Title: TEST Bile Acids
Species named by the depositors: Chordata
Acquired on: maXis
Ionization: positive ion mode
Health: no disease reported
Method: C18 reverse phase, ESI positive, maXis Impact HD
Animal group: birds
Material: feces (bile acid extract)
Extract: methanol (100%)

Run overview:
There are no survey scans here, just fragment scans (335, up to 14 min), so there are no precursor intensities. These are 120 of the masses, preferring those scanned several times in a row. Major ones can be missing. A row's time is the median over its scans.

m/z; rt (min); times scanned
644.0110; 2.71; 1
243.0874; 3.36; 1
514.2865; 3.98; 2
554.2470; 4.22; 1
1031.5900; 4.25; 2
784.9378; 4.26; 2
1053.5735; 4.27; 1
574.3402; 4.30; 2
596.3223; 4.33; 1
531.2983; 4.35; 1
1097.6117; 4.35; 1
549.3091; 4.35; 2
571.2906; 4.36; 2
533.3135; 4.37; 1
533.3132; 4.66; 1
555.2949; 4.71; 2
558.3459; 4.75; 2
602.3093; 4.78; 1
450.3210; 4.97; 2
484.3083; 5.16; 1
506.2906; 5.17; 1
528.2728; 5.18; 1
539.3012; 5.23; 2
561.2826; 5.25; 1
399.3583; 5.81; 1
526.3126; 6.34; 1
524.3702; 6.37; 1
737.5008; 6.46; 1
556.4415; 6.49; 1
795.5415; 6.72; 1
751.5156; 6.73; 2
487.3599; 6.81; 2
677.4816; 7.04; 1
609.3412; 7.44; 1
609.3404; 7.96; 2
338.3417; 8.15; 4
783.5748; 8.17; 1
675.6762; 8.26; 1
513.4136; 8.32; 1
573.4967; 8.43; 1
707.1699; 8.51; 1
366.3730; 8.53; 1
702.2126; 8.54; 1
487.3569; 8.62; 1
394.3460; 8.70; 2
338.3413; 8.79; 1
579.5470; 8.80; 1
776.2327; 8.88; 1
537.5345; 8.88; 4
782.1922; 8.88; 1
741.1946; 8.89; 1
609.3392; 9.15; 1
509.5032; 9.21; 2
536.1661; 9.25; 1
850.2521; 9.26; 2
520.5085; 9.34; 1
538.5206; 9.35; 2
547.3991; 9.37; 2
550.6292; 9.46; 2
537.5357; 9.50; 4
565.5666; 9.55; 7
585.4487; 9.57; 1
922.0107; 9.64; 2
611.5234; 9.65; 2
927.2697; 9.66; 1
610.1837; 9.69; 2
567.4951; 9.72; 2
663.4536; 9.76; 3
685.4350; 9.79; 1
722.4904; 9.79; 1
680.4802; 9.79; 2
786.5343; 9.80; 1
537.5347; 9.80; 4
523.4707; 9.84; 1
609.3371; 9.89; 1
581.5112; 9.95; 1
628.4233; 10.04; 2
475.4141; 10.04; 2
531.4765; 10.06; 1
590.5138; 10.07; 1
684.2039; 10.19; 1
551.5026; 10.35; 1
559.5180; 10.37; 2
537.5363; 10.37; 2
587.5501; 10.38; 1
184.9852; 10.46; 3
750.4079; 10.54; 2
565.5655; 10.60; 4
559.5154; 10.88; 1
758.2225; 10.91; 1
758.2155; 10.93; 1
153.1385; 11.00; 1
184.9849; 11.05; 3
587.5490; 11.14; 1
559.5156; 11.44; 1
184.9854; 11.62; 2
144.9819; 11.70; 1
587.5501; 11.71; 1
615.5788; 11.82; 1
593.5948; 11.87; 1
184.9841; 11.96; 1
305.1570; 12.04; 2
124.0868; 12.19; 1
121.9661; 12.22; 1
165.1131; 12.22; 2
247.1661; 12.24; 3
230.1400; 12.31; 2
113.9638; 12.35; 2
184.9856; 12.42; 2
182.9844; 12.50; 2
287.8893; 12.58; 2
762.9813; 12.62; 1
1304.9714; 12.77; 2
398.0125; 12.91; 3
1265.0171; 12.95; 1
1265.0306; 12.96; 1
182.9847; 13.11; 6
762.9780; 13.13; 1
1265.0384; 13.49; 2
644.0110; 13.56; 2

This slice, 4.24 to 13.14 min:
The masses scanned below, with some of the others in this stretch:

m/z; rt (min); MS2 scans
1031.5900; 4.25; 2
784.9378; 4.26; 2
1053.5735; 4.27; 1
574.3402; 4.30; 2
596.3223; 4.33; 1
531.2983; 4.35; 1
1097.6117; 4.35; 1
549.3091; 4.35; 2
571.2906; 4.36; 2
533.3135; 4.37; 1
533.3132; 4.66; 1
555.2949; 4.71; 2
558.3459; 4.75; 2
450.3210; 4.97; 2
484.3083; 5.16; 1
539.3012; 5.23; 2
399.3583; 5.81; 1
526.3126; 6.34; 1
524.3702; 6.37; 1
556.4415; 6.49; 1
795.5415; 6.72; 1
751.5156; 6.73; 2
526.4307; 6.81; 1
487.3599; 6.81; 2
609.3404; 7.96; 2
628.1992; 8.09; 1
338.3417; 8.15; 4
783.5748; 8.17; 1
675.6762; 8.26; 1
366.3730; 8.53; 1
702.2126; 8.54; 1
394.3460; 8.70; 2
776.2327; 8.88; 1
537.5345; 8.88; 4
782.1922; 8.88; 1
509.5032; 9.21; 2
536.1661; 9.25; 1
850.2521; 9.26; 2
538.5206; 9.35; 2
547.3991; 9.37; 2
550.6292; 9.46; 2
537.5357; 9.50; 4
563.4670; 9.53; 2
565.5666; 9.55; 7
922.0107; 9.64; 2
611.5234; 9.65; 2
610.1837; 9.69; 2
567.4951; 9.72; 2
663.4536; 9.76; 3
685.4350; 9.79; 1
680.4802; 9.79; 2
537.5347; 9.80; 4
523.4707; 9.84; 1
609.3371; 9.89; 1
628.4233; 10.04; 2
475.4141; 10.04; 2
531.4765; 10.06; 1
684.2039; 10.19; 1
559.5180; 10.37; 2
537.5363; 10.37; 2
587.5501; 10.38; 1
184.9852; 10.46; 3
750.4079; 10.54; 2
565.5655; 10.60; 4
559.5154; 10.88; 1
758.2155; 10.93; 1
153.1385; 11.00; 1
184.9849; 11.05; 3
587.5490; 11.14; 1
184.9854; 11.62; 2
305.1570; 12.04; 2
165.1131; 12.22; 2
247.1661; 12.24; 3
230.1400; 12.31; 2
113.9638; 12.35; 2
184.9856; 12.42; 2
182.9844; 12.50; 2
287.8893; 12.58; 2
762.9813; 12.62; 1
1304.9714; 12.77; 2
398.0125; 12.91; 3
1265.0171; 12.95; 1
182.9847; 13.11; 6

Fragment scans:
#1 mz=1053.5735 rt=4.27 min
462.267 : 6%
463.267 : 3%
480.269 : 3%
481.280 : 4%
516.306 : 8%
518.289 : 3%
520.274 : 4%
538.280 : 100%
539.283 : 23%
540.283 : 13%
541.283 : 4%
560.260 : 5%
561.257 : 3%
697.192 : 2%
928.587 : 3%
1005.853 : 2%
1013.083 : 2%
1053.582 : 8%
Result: Composition C52H90N2NaO14S2+; not identified further. Some main peaks are unassigned, so the spectrum may be mixed.

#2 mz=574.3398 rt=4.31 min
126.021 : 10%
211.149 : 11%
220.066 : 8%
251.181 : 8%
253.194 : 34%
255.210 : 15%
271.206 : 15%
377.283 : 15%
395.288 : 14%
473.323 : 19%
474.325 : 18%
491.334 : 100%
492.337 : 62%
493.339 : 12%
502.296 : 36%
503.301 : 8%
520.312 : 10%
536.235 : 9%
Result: Ion C29H52NO8S+, likely [M+H]+ of C29H51NO8S; structure open.

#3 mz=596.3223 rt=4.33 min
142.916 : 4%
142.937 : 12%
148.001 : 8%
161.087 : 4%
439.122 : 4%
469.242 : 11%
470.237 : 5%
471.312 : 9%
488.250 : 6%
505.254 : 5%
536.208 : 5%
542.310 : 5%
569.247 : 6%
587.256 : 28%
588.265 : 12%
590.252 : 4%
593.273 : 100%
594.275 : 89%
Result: Comes out with scan 2, and the two masses fit one molecule, C29H51NO8S, as [M+H]+ there and [M+Na]+ here. That would make the ion C29H51NNaO8S+.

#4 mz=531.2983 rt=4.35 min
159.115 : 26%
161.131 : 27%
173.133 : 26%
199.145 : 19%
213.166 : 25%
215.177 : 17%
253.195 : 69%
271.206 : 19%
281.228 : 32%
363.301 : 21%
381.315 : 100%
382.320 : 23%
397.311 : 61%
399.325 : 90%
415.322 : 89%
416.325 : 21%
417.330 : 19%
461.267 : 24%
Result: Composition C27H47O8S+; not identified further.

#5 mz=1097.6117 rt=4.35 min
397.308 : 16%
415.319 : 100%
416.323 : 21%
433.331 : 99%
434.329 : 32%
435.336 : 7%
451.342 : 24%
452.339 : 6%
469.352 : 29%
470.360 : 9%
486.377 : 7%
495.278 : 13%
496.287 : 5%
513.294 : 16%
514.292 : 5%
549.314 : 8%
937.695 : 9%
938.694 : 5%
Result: Best ion formula, uncertain: C54H97O18S2+.

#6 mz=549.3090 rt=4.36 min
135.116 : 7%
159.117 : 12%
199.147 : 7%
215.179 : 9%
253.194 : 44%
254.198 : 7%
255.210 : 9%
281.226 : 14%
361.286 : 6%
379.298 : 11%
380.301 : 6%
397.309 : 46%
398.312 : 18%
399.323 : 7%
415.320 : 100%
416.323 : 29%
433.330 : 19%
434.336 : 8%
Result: Best ion formula, uncertain: C27H49O9S+. This ion alone may not settle the call.

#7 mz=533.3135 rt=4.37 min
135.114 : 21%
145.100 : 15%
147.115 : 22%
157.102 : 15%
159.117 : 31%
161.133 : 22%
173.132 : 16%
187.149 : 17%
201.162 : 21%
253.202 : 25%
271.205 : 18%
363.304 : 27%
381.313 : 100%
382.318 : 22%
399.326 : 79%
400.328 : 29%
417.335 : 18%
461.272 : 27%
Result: Composition C27H49O8S+; not identified further. This ion alone may not settle the call. Some main peaks are unassigned, so the spectrum may be mixed.

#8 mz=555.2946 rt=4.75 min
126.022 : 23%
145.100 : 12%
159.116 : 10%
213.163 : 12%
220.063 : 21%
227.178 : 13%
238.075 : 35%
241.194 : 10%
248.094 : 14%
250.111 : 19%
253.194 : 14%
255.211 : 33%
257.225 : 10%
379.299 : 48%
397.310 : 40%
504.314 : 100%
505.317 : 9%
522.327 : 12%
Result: Best ion formula, uncertain: C27H48NaO8S+. This scan alone may not settle the call.

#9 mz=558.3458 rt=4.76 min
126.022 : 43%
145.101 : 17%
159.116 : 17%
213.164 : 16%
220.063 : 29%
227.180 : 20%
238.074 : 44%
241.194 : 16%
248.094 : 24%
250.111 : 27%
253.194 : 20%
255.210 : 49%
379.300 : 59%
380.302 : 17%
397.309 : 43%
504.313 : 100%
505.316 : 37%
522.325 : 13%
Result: [M+H]+ of C29H51NO7S; a weak lead is CC(CCCC(C)C1CCC2C3C(O)CC4CC(O)CCC4(C)C3CC(O)C12C)C(=O)NCCS(=O)(=O)O or something close to it. Likely class: Steroids and steroid derivatives.
Assigned peaks:
  126.022 C2H8NO3S+
  145.101 C11H13+
  159.116 C12H15+
  213.164 C16H21+
  220.063 C8H14NO4S+
  227.180 C17H23+
  238.074 C8H16NO5S+
  248.094 C10H18NO4S+
  250.111 C10H20NO4S+
  255.210 C19H27+
  379.300 C27H39O+
  397.309 C27H41O2+
  504.313 C29H46NO4S+ loss of 3 H2O
  522.325 C29H48NO5S+ loss of 2 H2O
Possible structures for C29H51NO7S [M+H]+ (probability):
  27% CC(CCCC(C)C1CCC2C3C(O)CC4CC(O)CCC4(C)C3CC(O)C12C)C(=O)NCCS(=O)(=O)O
  6% CC(CCCC(C)C1C(O)CC2C3C(O)CC4CC(O)CCC4(C)C3CCC21C)C(=O)NCCS(=O)(=O)O (in silico)
  5% CC(CCCC(C)C1CCC2C3C(O)CC4CC(O)CC(O)C4(C)C3CCC12C)C(=O)NCCS(=O)(=O)O
  62% something else

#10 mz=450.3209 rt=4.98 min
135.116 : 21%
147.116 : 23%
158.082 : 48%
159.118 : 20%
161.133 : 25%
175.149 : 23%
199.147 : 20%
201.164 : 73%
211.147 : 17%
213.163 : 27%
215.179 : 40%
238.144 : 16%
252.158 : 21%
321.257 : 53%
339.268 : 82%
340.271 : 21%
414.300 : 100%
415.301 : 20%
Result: Likely Glycoursodeoxycholic acid, CC(CCC(=O)NCC(=O)O)C1CCC2C3C(O)CC4CC(O)CCC4(C)C3CCC12C (C26H43NO5, [M+H]+). Likely class: Steroids and steroid derivatives.
Assigned peaks:
  135.116 C10H15+
  147.116 C11H15+
  158.082 C7H12NO3+ (piece *C(C)CCC(=O)NCC(=O)O)
  161.133 C12H17+
  175.149 C13H19+
  199.147 C15H19+
  201.164 C15H21+
  213.163 C16H21+
  215.179 C16H23+
  238.144 C13H20NO3+
  321.257 C24H33+
  339.268 C24H35O+
  414.300 C26H40NO3+ loss of 2 H2O
Possible structures for C26H43NO5 [M+H]+ (probability):
  83% Glycoursodeoxycholic acid, CC(CCC(=O)NCC(=O)O)C1CCC2C3C(O)CC4CC(O)CCC4(C)C3CCC12C
  3% glycodeoxycholic acid, CC(CCC(=O)NCC(=O)O)C1CCC2C3CCC4CC(O)CCC4(C)C3CC(O)C12C
  14% something else

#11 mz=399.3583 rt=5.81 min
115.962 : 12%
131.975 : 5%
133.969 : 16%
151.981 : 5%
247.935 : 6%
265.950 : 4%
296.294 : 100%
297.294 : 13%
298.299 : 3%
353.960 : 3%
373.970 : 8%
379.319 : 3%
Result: Likely pendecamaine, CCCCCCCCCCCCCCCC(=O)NCCC[N+](C)(C)CC(=O)[O-] or a close isomer (C23H46N2O3, [M+H]+). Likely class: Carboxylic acids and derivatives.
Assigned peaks:
  296.294 C19H38NO+

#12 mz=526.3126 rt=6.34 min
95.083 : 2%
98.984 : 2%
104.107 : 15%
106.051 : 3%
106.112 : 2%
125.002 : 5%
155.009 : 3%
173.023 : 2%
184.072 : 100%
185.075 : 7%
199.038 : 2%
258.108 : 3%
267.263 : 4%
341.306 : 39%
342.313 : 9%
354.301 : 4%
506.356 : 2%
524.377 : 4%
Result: A weak lead: LPS 18:0, C24H48NO9P, [M+H]+.
Assigned peaks:
  104.107 C5H14NO+
  184.072 C5H15NO4P+
  354.301 C21H40NO3+

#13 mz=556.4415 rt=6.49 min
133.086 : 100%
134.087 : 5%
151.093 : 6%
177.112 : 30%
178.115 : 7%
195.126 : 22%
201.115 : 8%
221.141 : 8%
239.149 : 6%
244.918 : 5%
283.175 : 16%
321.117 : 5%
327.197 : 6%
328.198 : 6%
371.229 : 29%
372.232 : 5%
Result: [M+NH4]+ of C28H58O9; a weak lead is Octaethylene glycol monododecyl ether, CCCCCCCCCCCCOCCOCCOCCOCCOCCOCCOCCOCCO or something close to it. Likely class: Organooxygen compounds.
Assigned peaks:
  133.086 C6H13O3+
  177.112 C8H17O4+
  239.149 C10H23O6+
  283.175 C12H27O7+

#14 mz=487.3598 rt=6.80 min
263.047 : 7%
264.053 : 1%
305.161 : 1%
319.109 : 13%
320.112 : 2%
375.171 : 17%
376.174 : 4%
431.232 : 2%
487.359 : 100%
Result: Best ion formula, uncertain: C25H52NaO7+. This ion alone may not settle the call.

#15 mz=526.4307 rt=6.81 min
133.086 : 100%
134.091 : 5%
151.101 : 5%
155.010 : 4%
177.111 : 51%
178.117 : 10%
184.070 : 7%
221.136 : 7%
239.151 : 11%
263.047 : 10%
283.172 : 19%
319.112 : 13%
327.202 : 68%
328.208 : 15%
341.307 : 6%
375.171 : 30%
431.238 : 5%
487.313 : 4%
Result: Best ion formula, uncertain: C27H60NO8+. The call may need more than this one scan.
Assigned peaks:
  239.151 C13H21NO3+•
Possible structures for C27H56O8 [M+NH4]+ (probability):
  8% CCCCCCCCCCCCCOCCOCCOCCOCCOCCOCCOCCO
  7% CCCCCCCCCCCC(C)OCCOCCOCCOCCOCCOCCOCCO (in silico)
  3% CC(C)CCCCCCCCCCOCCOCCOCCOCCOCCOCCOCCO
  3% CCCCC(CCCC)(CCCC)OCCOCCOCCOCCOCCOCCOCCO
  79% something else

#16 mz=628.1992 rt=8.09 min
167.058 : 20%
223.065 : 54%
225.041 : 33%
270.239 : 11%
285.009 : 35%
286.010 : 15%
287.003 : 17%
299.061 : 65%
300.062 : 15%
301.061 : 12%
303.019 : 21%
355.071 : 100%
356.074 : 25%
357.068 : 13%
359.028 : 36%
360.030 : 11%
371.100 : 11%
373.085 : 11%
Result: Likely siloxane background ion.

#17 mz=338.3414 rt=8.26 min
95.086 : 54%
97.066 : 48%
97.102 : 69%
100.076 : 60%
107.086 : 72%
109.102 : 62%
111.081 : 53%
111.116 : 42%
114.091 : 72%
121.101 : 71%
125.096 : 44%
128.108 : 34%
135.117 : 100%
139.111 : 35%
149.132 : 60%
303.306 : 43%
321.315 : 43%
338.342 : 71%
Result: A weak lead: FA 22:1 amide, C22H43NO, [M+H]+.
Assigned peaks:
  95.086 C7H11+
  97.102 C7H13+
  100.076 C5H10NO+
  107.086 C8H11+
  109.102 C8H13+
  111.081 C7H11O+
  111.116 C8H15+
  114.091 C6H12NO+
  121.101 C9H13+
  125.096 C8H13O+
  135.117 C10H15+
  139.111 C9H15O+
  149.132 C11H17+
  321.315 C22H41O+ loss of NH3
  338.342 C22H44NO+ precursor

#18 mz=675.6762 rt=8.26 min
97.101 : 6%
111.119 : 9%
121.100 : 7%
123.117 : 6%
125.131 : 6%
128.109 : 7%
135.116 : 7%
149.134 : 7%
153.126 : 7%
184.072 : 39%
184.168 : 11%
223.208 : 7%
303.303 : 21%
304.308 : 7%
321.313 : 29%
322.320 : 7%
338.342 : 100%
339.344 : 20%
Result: The ion at 338.342 would be the monomer if this is a proton-bound dimer. By mass alone: 123.117 C9H15+, 97.101 C7H13+. No confident formula. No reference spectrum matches.

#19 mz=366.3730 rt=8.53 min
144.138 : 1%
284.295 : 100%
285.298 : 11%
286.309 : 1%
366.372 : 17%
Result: Likely N-cyclohexyloctadecanamide, CCCCCCCCCCCCCCCCCC(=O)NC1CCCCC1 or a close isomer (C24H47NO, [M+H]+). Likely class: Fatty Acyls.
Assigned peaks:
  284.295 C18H38NO+ loss of C6H10
  366.372 C24H48NO+ precursor

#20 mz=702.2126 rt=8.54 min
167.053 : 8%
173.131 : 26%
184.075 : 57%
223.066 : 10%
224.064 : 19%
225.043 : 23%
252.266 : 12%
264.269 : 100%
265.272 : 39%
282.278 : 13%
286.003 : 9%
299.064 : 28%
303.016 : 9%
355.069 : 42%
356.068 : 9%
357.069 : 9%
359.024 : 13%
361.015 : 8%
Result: Likely siloxane background ion. This scan alone may not settle the call.

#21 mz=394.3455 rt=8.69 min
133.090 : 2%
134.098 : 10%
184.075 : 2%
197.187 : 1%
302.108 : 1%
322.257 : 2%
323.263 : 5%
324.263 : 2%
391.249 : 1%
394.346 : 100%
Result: Best ion formula, uncertain: C28H44N+. This scan alone may not settle the call.

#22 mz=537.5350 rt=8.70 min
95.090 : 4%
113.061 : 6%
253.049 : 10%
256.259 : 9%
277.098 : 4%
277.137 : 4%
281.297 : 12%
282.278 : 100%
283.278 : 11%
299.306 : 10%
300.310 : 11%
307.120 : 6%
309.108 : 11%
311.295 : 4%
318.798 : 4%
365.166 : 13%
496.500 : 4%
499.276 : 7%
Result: Likely N-[2-(hexadecanoylamino)ethyl]hexadecanamide, CCCCCCCCCCCCCCCC(=O)NCCNC(=O)CCCCCCCCCCCCCCC or a close isomer (C34H68N2O2, [M+H]+). Likely class: Fatty Acyls.
Assigned peaks:
  282.278 C18H36NO+
  299.306 C18H39N2O+
  311.295 C20H39O2+

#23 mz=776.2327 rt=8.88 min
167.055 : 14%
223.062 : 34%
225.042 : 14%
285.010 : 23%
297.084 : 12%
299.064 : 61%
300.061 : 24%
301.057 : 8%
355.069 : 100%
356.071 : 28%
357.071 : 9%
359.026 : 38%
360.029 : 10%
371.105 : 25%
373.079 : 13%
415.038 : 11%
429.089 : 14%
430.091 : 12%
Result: Likely siloxane background ion.

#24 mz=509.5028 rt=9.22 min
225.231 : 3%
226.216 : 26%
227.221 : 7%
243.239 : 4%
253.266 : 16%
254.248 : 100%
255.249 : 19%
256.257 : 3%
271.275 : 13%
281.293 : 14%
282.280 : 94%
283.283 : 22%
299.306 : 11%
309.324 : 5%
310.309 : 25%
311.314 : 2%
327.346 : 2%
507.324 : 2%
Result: [M+H]+ of C32H64N2O2; a weak lead is N-[2-(tetradecanoylamino)ethyl]hexadecanamide, CCCCCCCCCCCCCCCC(=O)NCCNC(=O)CCCCCCCCCCCCC or something close to it.

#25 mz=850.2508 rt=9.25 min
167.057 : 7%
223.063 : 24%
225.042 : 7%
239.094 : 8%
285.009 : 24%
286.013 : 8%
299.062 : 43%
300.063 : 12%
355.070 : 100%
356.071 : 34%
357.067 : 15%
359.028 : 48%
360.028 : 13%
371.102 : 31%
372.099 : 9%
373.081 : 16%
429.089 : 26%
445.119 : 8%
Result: Likely siloxane background ion.

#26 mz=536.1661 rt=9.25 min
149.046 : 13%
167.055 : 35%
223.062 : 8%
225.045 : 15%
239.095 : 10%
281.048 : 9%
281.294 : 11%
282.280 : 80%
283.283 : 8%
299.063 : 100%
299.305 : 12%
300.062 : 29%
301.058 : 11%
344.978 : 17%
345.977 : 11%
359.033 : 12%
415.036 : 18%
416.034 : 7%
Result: Likely siloxane background ion.

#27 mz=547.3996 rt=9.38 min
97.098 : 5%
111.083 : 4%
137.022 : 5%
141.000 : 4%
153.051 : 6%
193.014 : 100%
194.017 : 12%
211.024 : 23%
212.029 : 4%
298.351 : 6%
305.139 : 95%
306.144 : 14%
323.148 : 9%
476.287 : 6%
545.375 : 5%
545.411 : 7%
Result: Ion C33H55O6+, likely [M+H]+ of C33H54O6; structure open. Likely class: Benzene and substituted derivatives.
Assigned peaks:
  137.022 C7H5O3+
  193.014 C9H5O5+
  211.024 C9H7O6+
  305.139 C17H21O5+
  323.148 C17H23O6+
Possible structures for C33H54O6 [M+H]+ (probability):
  27% Tris(2-ethylhexyl)trimellitate, CCCCC(CC)COC(=O)c1ccc(C(=O)OCC(CC)CCCC)c(C(=O)OCC(CC)CCCC)c1
  19% trioctyl benzene-1,2,4-tricarboxylate, CCCCCCCCOC(=O)c1ccc(C(=O)OCCCCCCCC)c(C(=O)OCCCCCCCC)c1
  5% tris(6-methylheptyl) benzene-1,2,4-tricarboxylate, CC(C)CCCCCOC(=O)c1ccc(C(=O)OCCCCCC(C)C)c(C(=O)OCCCCCC(C)C)c1
  4% trioctan-2-yl benzene-1,2,4-tricarboxylate, CCCCCCC(C)OC(=O)c1ccc(C(=O)OC(C)CCCCCC)c(C(=O)OC(C)CCCCCC)c1
  45% something else

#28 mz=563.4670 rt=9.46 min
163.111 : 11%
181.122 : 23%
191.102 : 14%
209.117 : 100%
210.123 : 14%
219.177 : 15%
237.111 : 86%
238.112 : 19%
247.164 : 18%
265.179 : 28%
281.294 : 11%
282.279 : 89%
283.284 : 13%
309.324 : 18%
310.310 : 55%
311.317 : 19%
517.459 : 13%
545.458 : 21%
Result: Best ion formula, uncertain: C35H63O5+.

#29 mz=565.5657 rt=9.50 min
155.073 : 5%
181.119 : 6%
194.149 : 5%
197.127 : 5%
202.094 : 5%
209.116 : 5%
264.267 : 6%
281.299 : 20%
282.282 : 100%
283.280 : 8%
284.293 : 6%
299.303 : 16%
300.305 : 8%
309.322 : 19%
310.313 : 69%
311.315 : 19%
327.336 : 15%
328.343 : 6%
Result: Composition C36H73N2O2+; not identified further. This scan alone may not settle the call.

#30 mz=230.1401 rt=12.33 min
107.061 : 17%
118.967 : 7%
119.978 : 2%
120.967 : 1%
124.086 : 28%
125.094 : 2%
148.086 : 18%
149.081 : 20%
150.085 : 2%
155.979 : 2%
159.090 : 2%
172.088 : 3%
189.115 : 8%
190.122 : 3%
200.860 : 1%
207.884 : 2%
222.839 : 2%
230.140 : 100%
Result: Best ion formula, uncertain: C12H16N5+. This ion alone may not settle the call.
Assigned peaks:
  107.061 C6H7N2+
  124.086 C6H10N3+
  148.086 C8H10N3+ loss of C4H6N2
  149.081 C7H9N4+ loss of C5H7N
  172.088 C10H10N3+ loss of C2H6N2
  230.140 C12H16N5+ precursor

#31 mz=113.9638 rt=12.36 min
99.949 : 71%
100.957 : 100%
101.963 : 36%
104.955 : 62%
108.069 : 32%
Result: Likely inorganic or metal-containing ion.

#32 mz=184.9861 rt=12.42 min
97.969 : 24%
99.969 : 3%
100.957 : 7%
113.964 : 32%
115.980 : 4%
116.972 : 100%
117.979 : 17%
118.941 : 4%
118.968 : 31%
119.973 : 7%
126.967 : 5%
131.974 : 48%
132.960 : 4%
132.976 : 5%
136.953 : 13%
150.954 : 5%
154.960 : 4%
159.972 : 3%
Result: Likely inorganic or metal-containing ion. This scan alone may not settle the call.

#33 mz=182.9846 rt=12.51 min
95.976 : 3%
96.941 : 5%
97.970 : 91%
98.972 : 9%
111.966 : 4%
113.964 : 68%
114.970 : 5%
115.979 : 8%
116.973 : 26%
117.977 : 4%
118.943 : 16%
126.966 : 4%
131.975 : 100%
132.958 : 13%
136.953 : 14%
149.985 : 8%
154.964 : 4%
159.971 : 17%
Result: Likely inorganic or metal-containing ion.

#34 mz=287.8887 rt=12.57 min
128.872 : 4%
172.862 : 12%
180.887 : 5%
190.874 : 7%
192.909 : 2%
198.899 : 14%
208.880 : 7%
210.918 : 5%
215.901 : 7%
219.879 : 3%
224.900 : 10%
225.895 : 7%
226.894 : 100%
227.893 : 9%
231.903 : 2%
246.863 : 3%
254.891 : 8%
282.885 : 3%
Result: Likely inorganic or metal-containing ion.

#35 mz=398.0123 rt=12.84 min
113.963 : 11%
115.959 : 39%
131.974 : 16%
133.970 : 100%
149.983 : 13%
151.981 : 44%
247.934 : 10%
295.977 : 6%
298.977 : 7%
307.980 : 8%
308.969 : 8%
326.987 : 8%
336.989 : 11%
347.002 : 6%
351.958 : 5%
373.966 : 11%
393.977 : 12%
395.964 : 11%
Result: Likely inorganic or metal-containing ion.

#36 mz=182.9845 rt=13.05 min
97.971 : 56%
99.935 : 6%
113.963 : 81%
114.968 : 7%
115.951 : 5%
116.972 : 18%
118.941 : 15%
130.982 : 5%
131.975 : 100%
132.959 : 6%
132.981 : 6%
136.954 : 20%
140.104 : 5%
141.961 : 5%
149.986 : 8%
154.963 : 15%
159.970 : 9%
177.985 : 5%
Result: Likely inorganic or metal-containing ion.

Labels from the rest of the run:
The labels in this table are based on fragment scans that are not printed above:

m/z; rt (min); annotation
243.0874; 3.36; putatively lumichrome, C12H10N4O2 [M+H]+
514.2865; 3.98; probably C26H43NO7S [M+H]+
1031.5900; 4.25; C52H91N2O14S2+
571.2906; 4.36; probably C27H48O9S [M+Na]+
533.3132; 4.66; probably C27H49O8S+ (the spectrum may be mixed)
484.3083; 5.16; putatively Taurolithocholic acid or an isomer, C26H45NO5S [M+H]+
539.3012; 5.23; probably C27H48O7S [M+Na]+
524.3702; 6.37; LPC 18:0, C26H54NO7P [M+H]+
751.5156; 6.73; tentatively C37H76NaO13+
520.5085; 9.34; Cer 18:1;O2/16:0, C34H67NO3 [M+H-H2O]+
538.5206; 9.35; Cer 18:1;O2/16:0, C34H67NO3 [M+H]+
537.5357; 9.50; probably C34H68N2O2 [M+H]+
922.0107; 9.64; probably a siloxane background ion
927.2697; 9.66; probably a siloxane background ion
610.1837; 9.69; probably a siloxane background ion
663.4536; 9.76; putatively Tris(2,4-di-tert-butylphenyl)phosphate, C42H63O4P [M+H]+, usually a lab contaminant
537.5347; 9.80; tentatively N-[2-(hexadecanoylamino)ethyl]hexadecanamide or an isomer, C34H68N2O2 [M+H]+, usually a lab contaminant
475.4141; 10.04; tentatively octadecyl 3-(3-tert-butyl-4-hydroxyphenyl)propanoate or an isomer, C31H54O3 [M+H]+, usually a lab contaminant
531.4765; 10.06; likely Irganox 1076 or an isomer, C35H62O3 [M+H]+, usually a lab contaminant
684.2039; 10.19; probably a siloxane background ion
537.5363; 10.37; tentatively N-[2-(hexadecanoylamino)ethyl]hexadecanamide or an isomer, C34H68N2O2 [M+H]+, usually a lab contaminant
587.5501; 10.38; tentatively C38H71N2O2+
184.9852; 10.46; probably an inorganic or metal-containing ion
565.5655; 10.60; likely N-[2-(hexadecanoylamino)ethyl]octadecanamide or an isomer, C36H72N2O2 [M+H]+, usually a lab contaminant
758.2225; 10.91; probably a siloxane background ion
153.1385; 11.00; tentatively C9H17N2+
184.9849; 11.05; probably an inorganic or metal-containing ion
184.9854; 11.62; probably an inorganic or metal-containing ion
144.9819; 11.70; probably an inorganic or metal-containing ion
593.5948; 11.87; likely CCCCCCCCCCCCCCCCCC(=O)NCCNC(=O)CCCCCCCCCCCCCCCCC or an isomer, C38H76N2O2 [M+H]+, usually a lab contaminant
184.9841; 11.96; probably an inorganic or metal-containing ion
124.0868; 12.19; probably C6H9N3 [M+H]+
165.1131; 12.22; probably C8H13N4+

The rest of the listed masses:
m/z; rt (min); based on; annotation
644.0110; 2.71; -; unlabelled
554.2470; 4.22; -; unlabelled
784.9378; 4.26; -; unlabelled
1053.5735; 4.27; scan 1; probably C52H90N2NaO14S2+ (the spectrum may be mixed)
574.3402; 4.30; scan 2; probably C29H51NO8S [M+H]+
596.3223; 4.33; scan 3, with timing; probably [M+Na]+ of the molecule that gives 574.3402 (C29H51NO8S)
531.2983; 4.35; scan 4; probably C27H47O8S+
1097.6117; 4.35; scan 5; tentatively C54H97O18S2+
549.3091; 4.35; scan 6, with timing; probably [M+H]+ of the molecule that gives 571.2906 (C27H48O9S)
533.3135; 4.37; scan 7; probably C27H49O8S+ (the spectrum may be mixed)
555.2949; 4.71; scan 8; tentatively C27H48NaO8S+
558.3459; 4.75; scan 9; tentatively CC(CCCC(C)C1CCC2C3C(O)CC4CC(O)CCC4(C)C3CC(O)C12C)C(=O)NCCS(=O)(=O)O or an isomer, C29H51NO7S [M+H]+
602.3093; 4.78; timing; probably [M+2Na-H]+ of the molecule that gives 558.3459 (C29H51NO7S)
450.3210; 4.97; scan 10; likely Glycoursodeoxycholic acid, C26H43NO5 [M+H]+
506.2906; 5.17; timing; probably [M+Na]+ of the molecule that gives 484.3083 (putatively Taurolithocholic acid or an isomer)
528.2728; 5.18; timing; probably [M+2Na-H]+ of the molecule that gives 484.3083 (putatively Taurolithocholic acid or an isomer)
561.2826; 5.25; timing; probably [M+2Na-H]+ of the molecule that gives 539.3012 (C27H48O7S)
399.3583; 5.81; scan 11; likely pendecamaine or an isomer, C23H46N2O3 [M+H]+, usually a lab contaminant
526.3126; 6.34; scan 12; tentatively LPS 18:0, C24H48NO9P [M+H]+
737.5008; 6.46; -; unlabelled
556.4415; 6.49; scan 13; tentatively Octaethylene glycol monododecyl ether or an isomer, C28H58O9 [M+NH4]+, usually a lab contaminant
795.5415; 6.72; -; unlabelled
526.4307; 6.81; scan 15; tentatively C27H60NO8+
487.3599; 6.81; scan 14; tentatively C25H52NaO7+
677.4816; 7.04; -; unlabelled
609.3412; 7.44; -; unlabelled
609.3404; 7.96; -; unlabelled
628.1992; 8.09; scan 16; probably a siloxane background ion
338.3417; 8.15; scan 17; tentatively FA 22:1 amide, C22H43NO [M+H]+, usually a lab contaminant
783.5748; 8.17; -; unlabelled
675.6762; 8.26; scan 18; unlabelled
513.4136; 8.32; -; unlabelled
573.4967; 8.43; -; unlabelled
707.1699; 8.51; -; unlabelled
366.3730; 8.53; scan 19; likely N-cyclohexyloctadecanamide or an isomer, C24H47NO [M+H]+, usually a lab contaminant
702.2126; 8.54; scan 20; probably a siloxane background ion
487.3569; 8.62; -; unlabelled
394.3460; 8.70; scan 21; tentatively C28H44N+
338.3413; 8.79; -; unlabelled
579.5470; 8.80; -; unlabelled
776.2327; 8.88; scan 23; probably a siloxane background ion
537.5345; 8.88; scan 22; likely N-[2-(hexadecanoylamino)ethyl]hexadecanamide or an isomer, C34H68N2O2 [M+H]+, usually a lab contaminant
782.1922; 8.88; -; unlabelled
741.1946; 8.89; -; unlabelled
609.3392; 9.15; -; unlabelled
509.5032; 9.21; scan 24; tentatively N-[2-(tetradecanoylamino)ethyl]hexadecanamide or an isomer, C32H64N2O2 [M+H]+, usually a lab contaminant
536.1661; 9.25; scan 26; probably a siloxane background ion
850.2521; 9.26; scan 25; probably a siloxane background ion
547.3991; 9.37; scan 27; probably C33H54O6 [M+H]+
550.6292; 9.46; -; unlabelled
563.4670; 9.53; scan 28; tentatively C35H63O5+
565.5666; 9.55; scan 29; probably C36H73N2O2+
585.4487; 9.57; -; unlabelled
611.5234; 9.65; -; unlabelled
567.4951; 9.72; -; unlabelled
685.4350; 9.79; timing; probably [M+Na]+ of the molecule that gives 663.4536 (putatively Tris(2,4-di-tert-butylphenyl)phosphate), usually a lab contaminant
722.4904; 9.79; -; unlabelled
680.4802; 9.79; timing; probably [M+NH4]+ of the molecule that gives 663.4536 (putatively Tris(2,4-di-tert-butylphenyl)phosphate), usually a lab contaminant
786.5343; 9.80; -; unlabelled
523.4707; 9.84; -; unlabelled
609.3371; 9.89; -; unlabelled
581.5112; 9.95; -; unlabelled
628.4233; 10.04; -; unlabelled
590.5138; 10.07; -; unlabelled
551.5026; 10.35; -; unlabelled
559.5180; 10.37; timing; probably [M+Na]+ of the molecule that gives 537.5363 (tentatively N-[2-(hexadecanoylamino)ethyl]hexadecanamide or an isomer), usually a lab contaminant
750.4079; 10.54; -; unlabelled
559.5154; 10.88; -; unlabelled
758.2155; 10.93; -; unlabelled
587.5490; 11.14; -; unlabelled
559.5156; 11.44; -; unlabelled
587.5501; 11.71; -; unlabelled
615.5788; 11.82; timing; probably [M+Na]+ of the molecule that gives 593.5948 (C38H76N2O2), usually a lab contaminant
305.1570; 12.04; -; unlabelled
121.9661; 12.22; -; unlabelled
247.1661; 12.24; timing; probably [2M+H]+ of the molecule that gives 124.0868 (C6H9N3)
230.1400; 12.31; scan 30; tentatively C12H16N5+
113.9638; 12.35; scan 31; probably an inorganic or metal-containing ion
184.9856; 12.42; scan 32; probably an inorganic or metal-containing ion
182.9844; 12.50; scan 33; probably an inorganic or metal-containing ion
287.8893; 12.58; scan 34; probably an inorganic or metal-containing ion
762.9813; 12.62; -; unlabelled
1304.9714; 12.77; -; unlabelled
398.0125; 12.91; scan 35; probably an inorganic or metal-containing ion
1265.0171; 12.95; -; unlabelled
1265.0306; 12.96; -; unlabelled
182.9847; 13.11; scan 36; probably an inorganic or metal-containing ion
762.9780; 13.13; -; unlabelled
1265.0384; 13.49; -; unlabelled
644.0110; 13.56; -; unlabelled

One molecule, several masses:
- At 4.30 min, 2 masses probably come from one molecule, C29H51NO8S: 574.3402 [M+H]+ and 596.3223 [M+Na]+.
- At 4.36 min, 2 masses probably come from one molecule, C27H48O9S: 571.2906 [M+Na]+ and 549.3091 [M+H]+.
- At 4.75 min, 2 masses probably come from one molecule, tentatively CC(CCCC(C)C1CCC2C3C(O)CC4CC(O)CCC4(C)C3CC(O)C12C)C(=O)NCCS(=O)(=O)O or an isomer (C29H51NO7S): 558.3459 [M+H]+ and 602.3093 [M+2Na-H]+.
- At 5.16 min, 3 masses probably come from one molecule, putatively Taurolithocholic acid or an isomer (C26H45NO5S): 484.3083 [M+H]+, 506.2906 [M+Na]+ and 528.2728 [M+2Na-H]+.
- At 5.23 min, 2 masses probably come from one molecule, C27H48O7S: 539.3012 [M+Na]+ and 561.2826 [M+2Na-H]+.
- At 9.76 min, 3 masses probably come from one molecule, putatively Tris(2,4-di-tert-butylphenyl)phosphate (C42H63O4P), usually a lab contaminant: 663.4536 [M+H]+, 685.4350 [M+Na]+ and 680.4802 [M+NH4]+.
- At 10.37 min, 2 masses probably come from one molecule, tentatively N-[2-(hexadecanoylamino)ethyl]hexadecanamide or an isomer (C34H68N2O2), usually a lab contaminant: 537.5363 [M+H]+ and 559.5180 [M+Na]+.
- At 11.87 min, 2 masses probably come from one molecule, likely CCCCCCCCCCCCCCCCCC(=O)NCCNC(=O)CCCCCCCCCCCCCCCCC or an isomer (C38H76N2O2), usually a lab contaminant: 593.5948 [M+H]+ and 615.5788 [M+Na]+.
- At 12.19 min, 2 masses probably come from one molecule, C6H9N3: 124.0868 [M+H]+ and 247.1661 [2M+H]+.